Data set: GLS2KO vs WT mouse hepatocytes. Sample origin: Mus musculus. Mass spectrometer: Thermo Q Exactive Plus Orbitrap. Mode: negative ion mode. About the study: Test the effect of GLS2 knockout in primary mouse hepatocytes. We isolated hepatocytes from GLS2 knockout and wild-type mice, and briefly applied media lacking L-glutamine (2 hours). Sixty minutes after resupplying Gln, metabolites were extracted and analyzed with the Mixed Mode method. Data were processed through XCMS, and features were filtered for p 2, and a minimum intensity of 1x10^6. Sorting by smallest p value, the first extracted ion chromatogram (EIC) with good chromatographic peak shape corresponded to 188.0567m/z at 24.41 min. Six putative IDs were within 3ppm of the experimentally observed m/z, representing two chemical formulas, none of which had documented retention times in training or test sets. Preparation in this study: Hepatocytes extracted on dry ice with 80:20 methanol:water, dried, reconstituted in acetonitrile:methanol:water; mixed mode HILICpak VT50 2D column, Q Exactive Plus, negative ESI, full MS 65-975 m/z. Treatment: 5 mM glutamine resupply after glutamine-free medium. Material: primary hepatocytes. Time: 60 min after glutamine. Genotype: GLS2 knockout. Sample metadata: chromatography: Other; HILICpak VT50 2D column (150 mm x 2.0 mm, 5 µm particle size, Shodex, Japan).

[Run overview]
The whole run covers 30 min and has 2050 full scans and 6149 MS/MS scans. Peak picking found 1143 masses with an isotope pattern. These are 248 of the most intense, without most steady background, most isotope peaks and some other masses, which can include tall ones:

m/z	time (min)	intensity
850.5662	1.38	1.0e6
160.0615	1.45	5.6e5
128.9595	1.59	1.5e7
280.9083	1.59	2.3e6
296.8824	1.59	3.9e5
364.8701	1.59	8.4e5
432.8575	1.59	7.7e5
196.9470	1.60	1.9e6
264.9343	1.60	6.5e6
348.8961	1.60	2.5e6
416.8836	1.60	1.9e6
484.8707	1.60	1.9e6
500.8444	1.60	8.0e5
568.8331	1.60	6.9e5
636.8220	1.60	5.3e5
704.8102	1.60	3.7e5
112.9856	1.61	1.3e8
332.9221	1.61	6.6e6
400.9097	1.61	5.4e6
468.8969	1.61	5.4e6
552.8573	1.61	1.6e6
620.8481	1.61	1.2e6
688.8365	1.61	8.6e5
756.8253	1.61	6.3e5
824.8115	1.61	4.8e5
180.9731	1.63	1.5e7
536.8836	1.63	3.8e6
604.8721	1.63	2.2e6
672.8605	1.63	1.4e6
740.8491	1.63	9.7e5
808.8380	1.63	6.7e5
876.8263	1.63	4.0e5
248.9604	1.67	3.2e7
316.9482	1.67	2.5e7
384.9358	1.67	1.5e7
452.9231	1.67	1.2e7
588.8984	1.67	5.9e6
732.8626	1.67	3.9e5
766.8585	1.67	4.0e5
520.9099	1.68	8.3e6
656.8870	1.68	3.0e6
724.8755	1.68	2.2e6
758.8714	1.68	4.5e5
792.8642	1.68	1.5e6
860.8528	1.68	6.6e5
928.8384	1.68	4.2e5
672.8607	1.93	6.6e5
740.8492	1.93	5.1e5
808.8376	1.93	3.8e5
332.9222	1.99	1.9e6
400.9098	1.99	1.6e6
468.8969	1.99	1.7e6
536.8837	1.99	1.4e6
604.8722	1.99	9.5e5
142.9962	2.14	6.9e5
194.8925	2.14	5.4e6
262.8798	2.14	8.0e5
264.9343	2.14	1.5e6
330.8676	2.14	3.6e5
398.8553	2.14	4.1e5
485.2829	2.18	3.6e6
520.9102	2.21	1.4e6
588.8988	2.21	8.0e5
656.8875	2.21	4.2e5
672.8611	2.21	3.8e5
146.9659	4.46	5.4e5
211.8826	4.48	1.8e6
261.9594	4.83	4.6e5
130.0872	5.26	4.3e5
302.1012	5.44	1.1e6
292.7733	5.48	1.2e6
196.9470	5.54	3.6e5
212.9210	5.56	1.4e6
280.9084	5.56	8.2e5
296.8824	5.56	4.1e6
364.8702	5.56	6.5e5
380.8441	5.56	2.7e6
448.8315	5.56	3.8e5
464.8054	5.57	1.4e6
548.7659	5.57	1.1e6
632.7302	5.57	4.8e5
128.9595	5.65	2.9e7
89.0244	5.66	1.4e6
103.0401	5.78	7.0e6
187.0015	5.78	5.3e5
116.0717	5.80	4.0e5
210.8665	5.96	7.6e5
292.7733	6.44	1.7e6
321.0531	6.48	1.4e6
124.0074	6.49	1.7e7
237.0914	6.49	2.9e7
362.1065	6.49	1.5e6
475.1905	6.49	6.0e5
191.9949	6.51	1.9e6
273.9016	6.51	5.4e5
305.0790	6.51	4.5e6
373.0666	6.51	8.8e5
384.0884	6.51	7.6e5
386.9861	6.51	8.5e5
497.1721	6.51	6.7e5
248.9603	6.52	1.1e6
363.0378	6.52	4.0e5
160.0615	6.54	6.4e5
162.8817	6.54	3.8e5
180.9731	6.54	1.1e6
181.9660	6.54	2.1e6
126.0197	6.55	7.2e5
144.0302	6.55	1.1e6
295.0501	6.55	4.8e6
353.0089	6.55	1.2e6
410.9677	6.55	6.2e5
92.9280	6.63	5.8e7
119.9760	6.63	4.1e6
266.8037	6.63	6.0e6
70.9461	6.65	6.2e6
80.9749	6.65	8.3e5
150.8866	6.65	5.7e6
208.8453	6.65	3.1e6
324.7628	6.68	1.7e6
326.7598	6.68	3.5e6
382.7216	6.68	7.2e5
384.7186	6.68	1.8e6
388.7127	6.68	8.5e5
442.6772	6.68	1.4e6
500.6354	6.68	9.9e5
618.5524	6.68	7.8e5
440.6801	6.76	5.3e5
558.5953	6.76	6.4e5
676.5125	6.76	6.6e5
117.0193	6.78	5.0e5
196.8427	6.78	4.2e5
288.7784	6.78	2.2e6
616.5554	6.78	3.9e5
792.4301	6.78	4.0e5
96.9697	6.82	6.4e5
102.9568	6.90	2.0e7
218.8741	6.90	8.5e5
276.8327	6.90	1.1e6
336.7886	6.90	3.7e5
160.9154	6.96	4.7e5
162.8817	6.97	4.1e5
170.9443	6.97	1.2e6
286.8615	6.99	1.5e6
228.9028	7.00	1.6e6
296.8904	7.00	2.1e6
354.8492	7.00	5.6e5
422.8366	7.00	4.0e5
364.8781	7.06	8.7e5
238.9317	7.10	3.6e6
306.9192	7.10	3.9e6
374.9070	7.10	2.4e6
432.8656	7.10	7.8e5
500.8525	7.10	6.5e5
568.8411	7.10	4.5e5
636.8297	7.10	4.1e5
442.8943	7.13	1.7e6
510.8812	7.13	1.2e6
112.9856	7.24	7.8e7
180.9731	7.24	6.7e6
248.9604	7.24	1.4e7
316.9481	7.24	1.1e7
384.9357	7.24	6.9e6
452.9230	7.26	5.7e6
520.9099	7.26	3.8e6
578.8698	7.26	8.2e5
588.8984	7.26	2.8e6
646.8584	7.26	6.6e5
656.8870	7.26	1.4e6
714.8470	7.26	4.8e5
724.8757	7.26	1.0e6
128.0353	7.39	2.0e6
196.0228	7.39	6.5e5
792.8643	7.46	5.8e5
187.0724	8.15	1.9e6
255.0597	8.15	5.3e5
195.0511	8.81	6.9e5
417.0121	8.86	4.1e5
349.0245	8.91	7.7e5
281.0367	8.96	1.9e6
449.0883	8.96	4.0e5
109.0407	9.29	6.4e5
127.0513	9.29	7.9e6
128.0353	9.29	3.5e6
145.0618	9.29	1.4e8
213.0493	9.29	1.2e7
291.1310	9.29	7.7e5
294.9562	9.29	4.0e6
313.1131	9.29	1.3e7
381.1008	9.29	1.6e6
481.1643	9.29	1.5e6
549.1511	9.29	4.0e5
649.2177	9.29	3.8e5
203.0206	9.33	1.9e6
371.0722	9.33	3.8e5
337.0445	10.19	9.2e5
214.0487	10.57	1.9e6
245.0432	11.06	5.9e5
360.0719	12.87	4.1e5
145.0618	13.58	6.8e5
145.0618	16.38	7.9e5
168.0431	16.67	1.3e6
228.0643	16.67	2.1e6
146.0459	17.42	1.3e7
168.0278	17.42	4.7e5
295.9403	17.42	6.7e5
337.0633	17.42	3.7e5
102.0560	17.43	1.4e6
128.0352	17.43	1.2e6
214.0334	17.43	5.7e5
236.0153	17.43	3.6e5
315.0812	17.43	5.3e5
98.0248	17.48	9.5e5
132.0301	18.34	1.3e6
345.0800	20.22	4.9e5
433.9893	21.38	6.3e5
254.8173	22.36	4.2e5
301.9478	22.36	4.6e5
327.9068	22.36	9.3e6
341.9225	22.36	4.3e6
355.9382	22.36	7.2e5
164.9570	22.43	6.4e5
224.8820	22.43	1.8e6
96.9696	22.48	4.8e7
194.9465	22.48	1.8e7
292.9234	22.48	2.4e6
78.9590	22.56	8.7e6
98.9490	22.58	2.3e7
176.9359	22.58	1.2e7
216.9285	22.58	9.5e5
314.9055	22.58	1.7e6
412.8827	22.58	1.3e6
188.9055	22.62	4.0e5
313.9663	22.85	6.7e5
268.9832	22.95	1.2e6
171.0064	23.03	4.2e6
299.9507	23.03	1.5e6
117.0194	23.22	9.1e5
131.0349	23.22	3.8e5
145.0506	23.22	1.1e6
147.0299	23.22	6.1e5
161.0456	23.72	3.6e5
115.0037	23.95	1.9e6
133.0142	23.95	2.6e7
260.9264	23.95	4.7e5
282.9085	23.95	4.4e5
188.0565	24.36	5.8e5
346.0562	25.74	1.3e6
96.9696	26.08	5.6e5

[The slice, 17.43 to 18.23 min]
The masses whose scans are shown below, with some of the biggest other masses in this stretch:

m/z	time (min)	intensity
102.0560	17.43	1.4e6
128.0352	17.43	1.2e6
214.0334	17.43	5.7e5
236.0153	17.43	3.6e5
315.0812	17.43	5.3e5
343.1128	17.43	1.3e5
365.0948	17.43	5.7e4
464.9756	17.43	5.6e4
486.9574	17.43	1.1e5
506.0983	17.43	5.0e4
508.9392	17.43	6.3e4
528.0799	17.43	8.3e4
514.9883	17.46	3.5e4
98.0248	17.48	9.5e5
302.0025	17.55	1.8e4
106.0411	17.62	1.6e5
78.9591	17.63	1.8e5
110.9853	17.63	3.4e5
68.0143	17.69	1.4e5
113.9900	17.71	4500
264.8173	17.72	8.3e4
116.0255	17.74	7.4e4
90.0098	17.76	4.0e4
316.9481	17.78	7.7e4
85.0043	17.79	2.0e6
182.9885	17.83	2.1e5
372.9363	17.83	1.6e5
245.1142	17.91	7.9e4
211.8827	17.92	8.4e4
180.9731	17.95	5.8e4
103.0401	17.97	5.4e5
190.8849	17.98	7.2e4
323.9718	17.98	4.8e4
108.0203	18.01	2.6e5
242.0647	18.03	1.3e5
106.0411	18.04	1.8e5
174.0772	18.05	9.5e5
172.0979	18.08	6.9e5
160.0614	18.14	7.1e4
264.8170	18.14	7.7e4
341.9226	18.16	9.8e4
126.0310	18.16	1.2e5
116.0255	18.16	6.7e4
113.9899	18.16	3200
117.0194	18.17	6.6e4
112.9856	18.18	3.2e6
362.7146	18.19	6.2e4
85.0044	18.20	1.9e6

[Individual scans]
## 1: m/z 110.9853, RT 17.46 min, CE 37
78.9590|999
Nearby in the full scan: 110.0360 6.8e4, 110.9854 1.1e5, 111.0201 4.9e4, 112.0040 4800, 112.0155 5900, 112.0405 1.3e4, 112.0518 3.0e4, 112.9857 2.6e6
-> Likely formula CH5O4P ([M-H]-, ion CH4O4P-). Estimated probability 0.93.
Peak formulas, by exact mass: 78.9590: O3P- (loss of CH4O)
Candidates for CH5O4P [M-H]-, with the chance of each: Methyl dihydrogen phosphate, COP(=O)(O)O: 0.29; (Hydroxymethyl)phosphonic acid, O=P(O)(O)CO: 0.08; not listed: 0.63

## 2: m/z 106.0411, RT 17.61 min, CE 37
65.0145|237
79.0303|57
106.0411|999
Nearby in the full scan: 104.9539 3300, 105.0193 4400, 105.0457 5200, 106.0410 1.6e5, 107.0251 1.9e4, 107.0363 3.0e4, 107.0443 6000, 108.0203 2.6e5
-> Likely formula C5H5N3 ([M-H]-, ion C5H4N3-). Estimated probability 0.99.
Peak formulas, by exact mass: 106.0411: C5H4N3- precursor; 79.0303: C4H3N2- (loss of HCN); 65.0145: C3HN2- (loss of C2H3N)

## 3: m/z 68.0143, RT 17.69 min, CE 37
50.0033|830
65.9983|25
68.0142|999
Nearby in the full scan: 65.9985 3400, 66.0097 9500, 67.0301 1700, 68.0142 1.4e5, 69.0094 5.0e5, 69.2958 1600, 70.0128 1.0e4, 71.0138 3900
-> Likely formula C3H3NO ([M-H]-, ion C3H2NO-). Estimated probability 0.91.
Peak formulas, by exact mass: 68.0142: C3H2NO- precursor; 50.0033: C3N- (loss of H2O)

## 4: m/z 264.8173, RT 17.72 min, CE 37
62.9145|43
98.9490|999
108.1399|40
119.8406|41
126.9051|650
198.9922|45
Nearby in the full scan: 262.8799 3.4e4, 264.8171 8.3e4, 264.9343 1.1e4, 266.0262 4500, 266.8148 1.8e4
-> Reads as inorganic or metal-containing ion. Estimated probability 0.65.

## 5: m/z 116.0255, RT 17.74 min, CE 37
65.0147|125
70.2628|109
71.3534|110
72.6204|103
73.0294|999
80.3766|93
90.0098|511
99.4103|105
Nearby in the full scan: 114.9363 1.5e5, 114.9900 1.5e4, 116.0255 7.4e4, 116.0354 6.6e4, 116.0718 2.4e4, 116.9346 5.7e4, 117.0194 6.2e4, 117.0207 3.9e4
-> Tentative composition C6H2N3-. Much of the strong signal is not assigned to this ion. The spectrum may be mixed.

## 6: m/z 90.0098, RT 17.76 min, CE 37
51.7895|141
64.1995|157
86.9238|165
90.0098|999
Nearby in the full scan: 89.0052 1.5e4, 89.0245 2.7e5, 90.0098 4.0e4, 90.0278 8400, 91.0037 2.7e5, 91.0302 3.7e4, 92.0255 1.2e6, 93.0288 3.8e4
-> Ion formula C4N3-; adduct and structure open. This ion alone may not settle the call.

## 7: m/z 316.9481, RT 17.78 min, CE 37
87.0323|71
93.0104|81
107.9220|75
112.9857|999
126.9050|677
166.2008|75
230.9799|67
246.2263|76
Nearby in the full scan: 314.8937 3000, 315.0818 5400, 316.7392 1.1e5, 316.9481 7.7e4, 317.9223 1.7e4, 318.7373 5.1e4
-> Reads as inorganic or metal-containing ion. Estimated probability 0.65. The spectrum may be mixed.

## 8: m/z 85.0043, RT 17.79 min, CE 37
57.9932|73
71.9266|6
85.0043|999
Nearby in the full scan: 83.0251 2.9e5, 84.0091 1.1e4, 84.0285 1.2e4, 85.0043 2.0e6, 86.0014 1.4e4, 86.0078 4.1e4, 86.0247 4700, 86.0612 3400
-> Likely formula C2H2N2O2 ([M-H]-, ion C2HN2O2-). Estimated probability 0.93.
Peak formulas, by exact mass: 85.0043: C2HN2O2- precursor; 57.9932: CNO2- (loss of HCN)

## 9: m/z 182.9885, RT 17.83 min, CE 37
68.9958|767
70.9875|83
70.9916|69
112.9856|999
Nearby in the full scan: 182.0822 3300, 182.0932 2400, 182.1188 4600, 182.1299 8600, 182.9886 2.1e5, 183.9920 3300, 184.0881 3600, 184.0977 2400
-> Reads as inorganic or metal-containing ion. Estimated probability 0.80.

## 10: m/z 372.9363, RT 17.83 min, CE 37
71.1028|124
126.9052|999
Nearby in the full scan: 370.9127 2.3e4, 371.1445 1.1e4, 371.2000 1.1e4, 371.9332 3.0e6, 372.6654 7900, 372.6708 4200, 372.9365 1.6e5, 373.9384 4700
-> Reads as inorganic or metal-containing ion. Estimated probability 0.65.

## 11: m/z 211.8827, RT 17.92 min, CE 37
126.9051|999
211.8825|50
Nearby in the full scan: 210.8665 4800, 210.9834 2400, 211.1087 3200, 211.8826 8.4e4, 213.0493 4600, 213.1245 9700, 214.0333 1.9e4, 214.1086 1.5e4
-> Reads as inorganic or metal-containing ion. Estimated probability 0.65.

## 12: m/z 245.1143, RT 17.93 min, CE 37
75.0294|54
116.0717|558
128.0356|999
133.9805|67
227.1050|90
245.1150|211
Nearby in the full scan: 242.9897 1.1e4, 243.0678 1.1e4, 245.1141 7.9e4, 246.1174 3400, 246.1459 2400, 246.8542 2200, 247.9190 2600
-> Ion formula C10H17N2O5-; adduct and structure open. Estimated probability 1.00. Class: Carboxylic acids and derivatives.
Peak formulas, by exact mass: 245.1150: C10H17N2O5- precursor; 128.0356: C5H6NO3-; 116.0717: C5H10NO2-

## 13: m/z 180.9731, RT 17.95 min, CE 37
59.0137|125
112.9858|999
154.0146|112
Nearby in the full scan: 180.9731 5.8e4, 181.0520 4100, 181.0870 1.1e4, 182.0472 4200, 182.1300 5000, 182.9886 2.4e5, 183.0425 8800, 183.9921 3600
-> Probably not a sample metabolite as such: salt cluster ion, C3HO4F3Na-. Estimated probability 0.97.

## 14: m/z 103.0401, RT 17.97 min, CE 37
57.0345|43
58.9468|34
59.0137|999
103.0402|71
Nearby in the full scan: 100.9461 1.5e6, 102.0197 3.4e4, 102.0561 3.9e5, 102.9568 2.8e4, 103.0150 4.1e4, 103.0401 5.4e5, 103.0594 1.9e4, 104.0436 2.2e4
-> Ion formula C4H7O3-; adduct and structure open. Estimated probability 1.00.
Peak formulas, by exact mass: 103.0402: C4H7O3- precursor; 59.0137: C2H3O2- (loss of C2H4O); 57.0345: C3H5O- (loss of CH2O2)

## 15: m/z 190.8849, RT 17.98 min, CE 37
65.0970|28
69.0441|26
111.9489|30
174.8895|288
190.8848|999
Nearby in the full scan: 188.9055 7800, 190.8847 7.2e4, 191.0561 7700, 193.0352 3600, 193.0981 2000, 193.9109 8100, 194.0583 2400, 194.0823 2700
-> Reads as inorganic or metal-containing ion. Estimated probability 0.65.

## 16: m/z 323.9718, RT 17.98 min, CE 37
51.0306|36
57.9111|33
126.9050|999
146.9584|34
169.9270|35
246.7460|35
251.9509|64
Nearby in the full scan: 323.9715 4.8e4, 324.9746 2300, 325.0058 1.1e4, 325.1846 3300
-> Reads as inorganic or metal-containing ion. Estimated probability 0.65.

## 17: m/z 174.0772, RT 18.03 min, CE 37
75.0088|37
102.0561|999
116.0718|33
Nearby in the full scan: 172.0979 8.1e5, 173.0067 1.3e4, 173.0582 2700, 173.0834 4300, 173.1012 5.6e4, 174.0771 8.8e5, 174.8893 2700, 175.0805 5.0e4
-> Likely formula C7H13NO4 ([M-H]-, ion C7H12NO4-). Estimated probability 0.98. Class: Carboxylic acids and derivatives.
Peak formulas, by exact mass: 102.0561: C4H8NO2- (loss of C3H4O2)

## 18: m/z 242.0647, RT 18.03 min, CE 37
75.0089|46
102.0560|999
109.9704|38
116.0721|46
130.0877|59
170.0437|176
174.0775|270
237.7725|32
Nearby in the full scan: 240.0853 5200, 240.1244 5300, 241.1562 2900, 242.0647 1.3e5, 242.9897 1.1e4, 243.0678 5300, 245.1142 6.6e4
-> Likely formula C7H13NO4 ([M-H+HCOONa]-, ion C8H13NNaO6-). Estimated probability 0.92. Class: Carboxylic acids and derivatives. This ion alone may not settle the call.
Peak formulas, by exact mass: 174.0775: C7H12NO4- (loss of CHNaO2); 170.0437: C5H9NNaO4- (loss of C3H4O2); 130.0877: C6H12NO2-; 116.0721: C5H10NO2-; 102.0560: C4H8NO2-; 75.0089: C2H3O3-

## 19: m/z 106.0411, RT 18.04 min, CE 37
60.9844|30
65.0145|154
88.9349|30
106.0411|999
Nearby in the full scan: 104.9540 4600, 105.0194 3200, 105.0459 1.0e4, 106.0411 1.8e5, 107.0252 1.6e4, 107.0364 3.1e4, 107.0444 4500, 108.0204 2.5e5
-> Likely formula C5H5N3 ([M-H]-, ion C5H4N3-). Estimated probability 0.93.
Peak formulas, by exact mass: 106.0411: C5H4N3- precursor; 65.0145: C3HN2- (loss of C2H3N)

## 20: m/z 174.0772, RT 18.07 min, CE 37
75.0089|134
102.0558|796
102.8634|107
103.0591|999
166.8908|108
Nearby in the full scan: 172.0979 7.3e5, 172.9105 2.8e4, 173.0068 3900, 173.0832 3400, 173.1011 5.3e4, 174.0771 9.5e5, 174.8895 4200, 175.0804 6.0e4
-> Likely formula C7H13NO4 ([M-H]-, ion C7H12NO4-). Much of the strong signal is not assigned to this ion.

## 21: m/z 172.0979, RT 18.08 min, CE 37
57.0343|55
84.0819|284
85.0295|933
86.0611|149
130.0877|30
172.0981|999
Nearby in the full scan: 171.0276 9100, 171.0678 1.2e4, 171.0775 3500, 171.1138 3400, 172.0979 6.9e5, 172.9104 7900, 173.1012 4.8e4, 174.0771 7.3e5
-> Likely formula C8H15NO3 ([M-H]-, ion C8H14NO3-). Estimated probability 0.99.
Peak formulas, by exact mass: 172.0981: C8H14NO3- precursor; 86.0611: C4H8NO- (loss of C4H6O2); 85.0295: C4H5O2- (loss of C4H9NO); 84.0819: C5H10N- (loss of C3H4O3); 57.0343: C3H5O-
Candidates for C8H15NO3 [M-H]-, with the chance of each: CC(C)(C(=O)O)N1CCOCC1: 0.33; not listed: 0.67

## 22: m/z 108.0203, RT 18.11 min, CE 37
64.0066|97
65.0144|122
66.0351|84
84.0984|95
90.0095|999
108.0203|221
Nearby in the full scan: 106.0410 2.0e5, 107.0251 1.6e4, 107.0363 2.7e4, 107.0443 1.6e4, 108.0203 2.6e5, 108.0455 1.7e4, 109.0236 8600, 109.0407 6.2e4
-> Likely formula C4H3N3O ([M-H]-, ion C4H2N3O-). Estimated probability 0.98.
Peak formulas, by exact mass: 108.0203: C4H2N3O- precursor; 90.0095: C4N3- (loss of H2O); 65.0144: C3HN2- (loss of HNCO)
Candidates for C4H3N3O [M-H]-, with the chance of each: 2-[amino(hydroxy)methylidene]propanedinitrile, N#CC(C#N)=C(N)O: 0.20; N#CCC(C#N)=NO (in silico): 0.11; 2-[(hydroxyamino)methylidene]propanedinitrile, N#CC(C#N)=CNO: 0.07; not listed: 0.62

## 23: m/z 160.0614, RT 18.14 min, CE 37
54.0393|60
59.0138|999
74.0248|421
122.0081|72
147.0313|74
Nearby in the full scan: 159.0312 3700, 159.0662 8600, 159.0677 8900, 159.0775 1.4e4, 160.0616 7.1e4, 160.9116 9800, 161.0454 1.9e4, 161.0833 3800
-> Ion formula C6H10NO4-; adduct and structure open. Estimated probability 0.98.
Peak formulas, by exact mass: 74.0248: C2H4NO2- (loss of C4H6O2); 59.0138: C2H3O2-

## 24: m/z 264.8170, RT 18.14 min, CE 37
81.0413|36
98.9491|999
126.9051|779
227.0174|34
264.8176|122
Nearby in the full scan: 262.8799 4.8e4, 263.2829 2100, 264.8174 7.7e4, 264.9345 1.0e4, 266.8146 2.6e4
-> Reads as inorganic or metal-containing ion. Estimated probability 0.65.

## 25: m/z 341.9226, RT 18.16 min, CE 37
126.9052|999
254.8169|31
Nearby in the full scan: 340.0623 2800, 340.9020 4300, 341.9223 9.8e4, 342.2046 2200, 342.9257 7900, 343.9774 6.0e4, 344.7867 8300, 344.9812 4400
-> Reads as inorganic or metal-containing ion. Estimated probability 0.65.

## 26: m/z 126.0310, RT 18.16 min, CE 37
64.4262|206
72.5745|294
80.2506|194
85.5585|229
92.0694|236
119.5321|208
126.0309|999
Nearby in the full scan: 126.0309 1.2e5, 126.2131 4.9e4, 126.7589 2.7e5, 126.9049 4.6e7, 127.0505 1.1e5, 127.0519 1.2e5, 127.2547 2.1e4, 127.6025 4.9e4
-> Tentative composition C4H4N3O2-. This ion alone may not settle the call. Much of the strong signal is not assigned to this ion.

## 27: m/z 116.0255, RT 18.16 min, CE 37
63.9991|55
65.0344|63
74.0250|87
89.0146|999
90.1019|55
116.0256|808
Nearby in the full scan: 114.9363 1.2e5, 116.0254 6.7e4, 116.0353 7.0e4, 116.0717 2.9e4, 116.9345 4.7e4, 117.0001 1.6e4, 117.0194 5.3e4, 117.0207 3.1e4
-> Likely formula C6H3N3 ([M-H]-, ion C6H2N3-). Estimated probability 0.88. The spectrum may be mixed.

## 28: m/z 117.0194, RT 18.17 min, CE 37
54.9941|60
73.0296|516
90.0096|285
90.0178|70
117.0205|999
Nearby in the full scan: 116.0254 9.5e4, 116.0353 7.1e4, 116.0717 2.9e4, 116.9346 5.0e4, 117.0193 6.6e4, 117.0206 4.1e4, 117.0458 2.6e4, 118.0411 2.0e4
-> Likely formula C4H6O4 ([M-H]-, ion C4H5O4-). Estimated probability 0.94.
Peak formulas, by exact mass: 117.0205: C4H5O4- precursor; 73.0296: C3H5O2- (loss of CO2)
Candidates for C4H6O4 [M-H]-, with the chance of each: Succinic acid, O=C(O)CCC(=O)O: 0.34; not listed: 0.66

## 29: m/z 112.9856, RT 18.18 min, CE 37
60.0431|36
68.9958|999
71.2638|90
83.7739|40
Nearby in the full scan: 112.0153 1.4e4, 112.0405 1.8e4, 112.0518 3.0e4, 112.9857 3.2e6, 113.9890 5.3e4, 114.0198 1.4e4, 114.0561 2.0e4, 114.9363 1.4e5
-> Ion formula C2F3O2-; adduct and structure open. Estimated probability 0.99. Class: Carboxylic acids and derivatives. Possibly formed in the source.
Peak formulas, by exact mass: 68.9958: CF3- (loss of CO2)

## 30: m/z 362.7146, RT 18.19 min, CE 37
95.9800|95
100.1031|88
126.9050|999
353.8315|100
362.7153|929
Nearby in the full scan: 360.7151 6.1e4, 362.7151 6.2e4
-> Reads as inorganic or metal-containing ion. Estimated probability 0.65.

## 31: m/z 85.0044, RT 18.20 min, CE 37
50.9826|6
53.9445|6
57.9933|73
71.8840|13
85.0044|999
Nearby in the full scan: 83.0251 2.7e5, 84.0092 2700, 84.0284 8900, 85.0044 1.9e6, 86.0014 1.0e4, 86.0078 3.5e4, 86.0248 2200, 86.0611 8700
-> Likely formula C2H2N2O2 ([M-H]-, ion C2HN2O2-). Estimated probability 0.93.
Peak formulas, by exact mass: 85.0044: C2HN2O2- precursor; 57.9933: CNO2- (loss of HCN)
Candidates for C2H2N2O2 [M-H]-, with the chance of each: 1-cyano-N-hydroxyformamide, N#CC(=O)NO: 0.27; not listed: 0.73

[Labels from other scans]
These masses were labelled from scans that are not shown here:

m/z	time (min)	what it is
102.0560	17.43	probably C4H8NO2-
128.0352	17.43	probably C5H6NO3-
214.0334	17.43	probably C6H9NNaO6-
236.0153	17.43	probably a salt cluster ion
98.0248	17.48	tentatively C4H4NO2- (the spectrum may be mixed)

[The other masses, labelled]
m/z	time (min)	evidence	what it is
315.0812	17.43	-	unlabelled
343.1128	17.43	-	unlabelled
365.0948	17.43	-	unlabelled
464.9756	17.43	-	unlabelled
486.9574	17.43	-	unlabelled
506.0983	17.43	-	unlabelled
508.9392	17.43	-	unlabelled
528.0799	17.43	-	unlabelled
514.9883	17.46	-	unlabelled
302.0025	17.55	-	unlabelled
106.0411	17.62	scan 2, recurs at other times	probably C5H5N3 [M-H]- (perhaps background, or a peak's tail)
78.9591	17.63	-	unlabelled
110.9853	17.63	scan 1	probably CH5O4P [M-H]-
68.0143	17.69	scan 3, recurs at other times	probably C3H3NO [M-H]- (perhaps background, or a peak's tail)
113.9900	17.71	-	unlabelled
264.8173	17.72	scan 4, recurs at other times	probably an inorganic or metal-containing ion (perhaps background, or a peak's tail)
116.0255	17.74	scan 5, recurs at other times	tentatively C6H2N3- (the spectrum may be mixed) (perhaps background, or a peak's tail)
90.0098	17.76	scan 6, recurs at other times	probably C4N3- (perhaps background, or a peak's tail)
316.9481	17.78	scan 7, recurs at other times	probably an inorganic or metal-containing ion (perhaps background, or a peak's tail)
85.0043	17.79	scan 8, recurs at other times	probably C2H2N2O2 [M-H]- (perhaps background, or a peak's tail)
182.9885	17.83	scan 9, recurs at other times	probably an inorganic or metal-containing ion (perhaps background, or a peak's tail)
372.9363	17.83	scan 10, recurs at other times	probably an inorganic or metal-containing ion (perhaps background, or a peak's tail)
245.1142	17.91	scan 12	C10H17N2O5-
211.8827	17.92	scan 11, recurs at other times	probably an inorganic or metal-containing ion (perhaps background, or a peak's tail)
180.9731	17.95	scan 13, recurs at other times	probably a salt cluster ion (perhaps background, or a peak's tail)
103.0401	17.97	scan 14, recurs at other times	C4H7O3- (perhaps background, or a peak's tail)
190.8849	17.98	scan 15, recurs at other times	probably an inorganic or metal-containing ion (perhaps background, or a peak's tail)
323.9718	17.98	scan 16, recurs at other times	probably an inorganic or metal-containing ion (perhaps background, or a peak's tail)
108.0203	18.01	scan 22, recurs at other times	probably C4H3N3O [M-H]- (perhaps background, or a peak's tail)
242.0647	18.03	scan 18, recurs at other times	probably C7H13NO4 [M-H+HCOONa]- (perhaps background, or a peak's tail)
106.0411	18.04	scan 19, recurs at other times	probably C5H5N3 [M-H]- (perhaps background, or a peak's tail)
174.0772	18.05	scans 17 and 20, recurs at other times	probably C7H13NO4 [M-H]- (perhaps background, or a peak's tail)
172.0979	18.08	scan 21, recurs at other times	probably C8H15NO3 [M-H]- (perhaps background, or a peak's tail)
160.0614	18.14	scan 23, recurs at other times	C6H10NO4- (perhaps background, or a peak's tail)
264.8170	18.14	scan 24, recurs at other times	probably an inorganic or metal-containing ion (perhaps background, or a peak's tail)
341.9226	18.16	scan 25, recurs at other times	probably an inorganic or metal-containing ion (perhaps background, or a peak's tail)
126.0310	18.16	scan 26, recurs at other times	tentatively C4H4N3O2- (the spectrum may be mixed) (perhaps background, or a peak's tail)
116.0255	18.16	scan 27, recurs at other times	probably C6H3N3 [M-H]- (the spectrum may be mixed) (perhaps background, or a peak's tail)
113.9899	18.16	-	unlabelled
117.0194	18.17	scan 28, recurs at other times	probably C4H6O4 [M-H]- (perhaps background, or a peak's tail)
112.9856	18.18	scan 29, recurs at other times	C2F3O2- (perhaps background, or a peak's tail)
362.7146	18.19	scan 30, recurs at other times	probably an inorganic or metal-containing ion (perhaps background, or a peak's tail)
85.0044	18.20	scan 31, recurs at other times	probably C2H2N2O2 [M-H]- (perhaps background, or a peak's tail)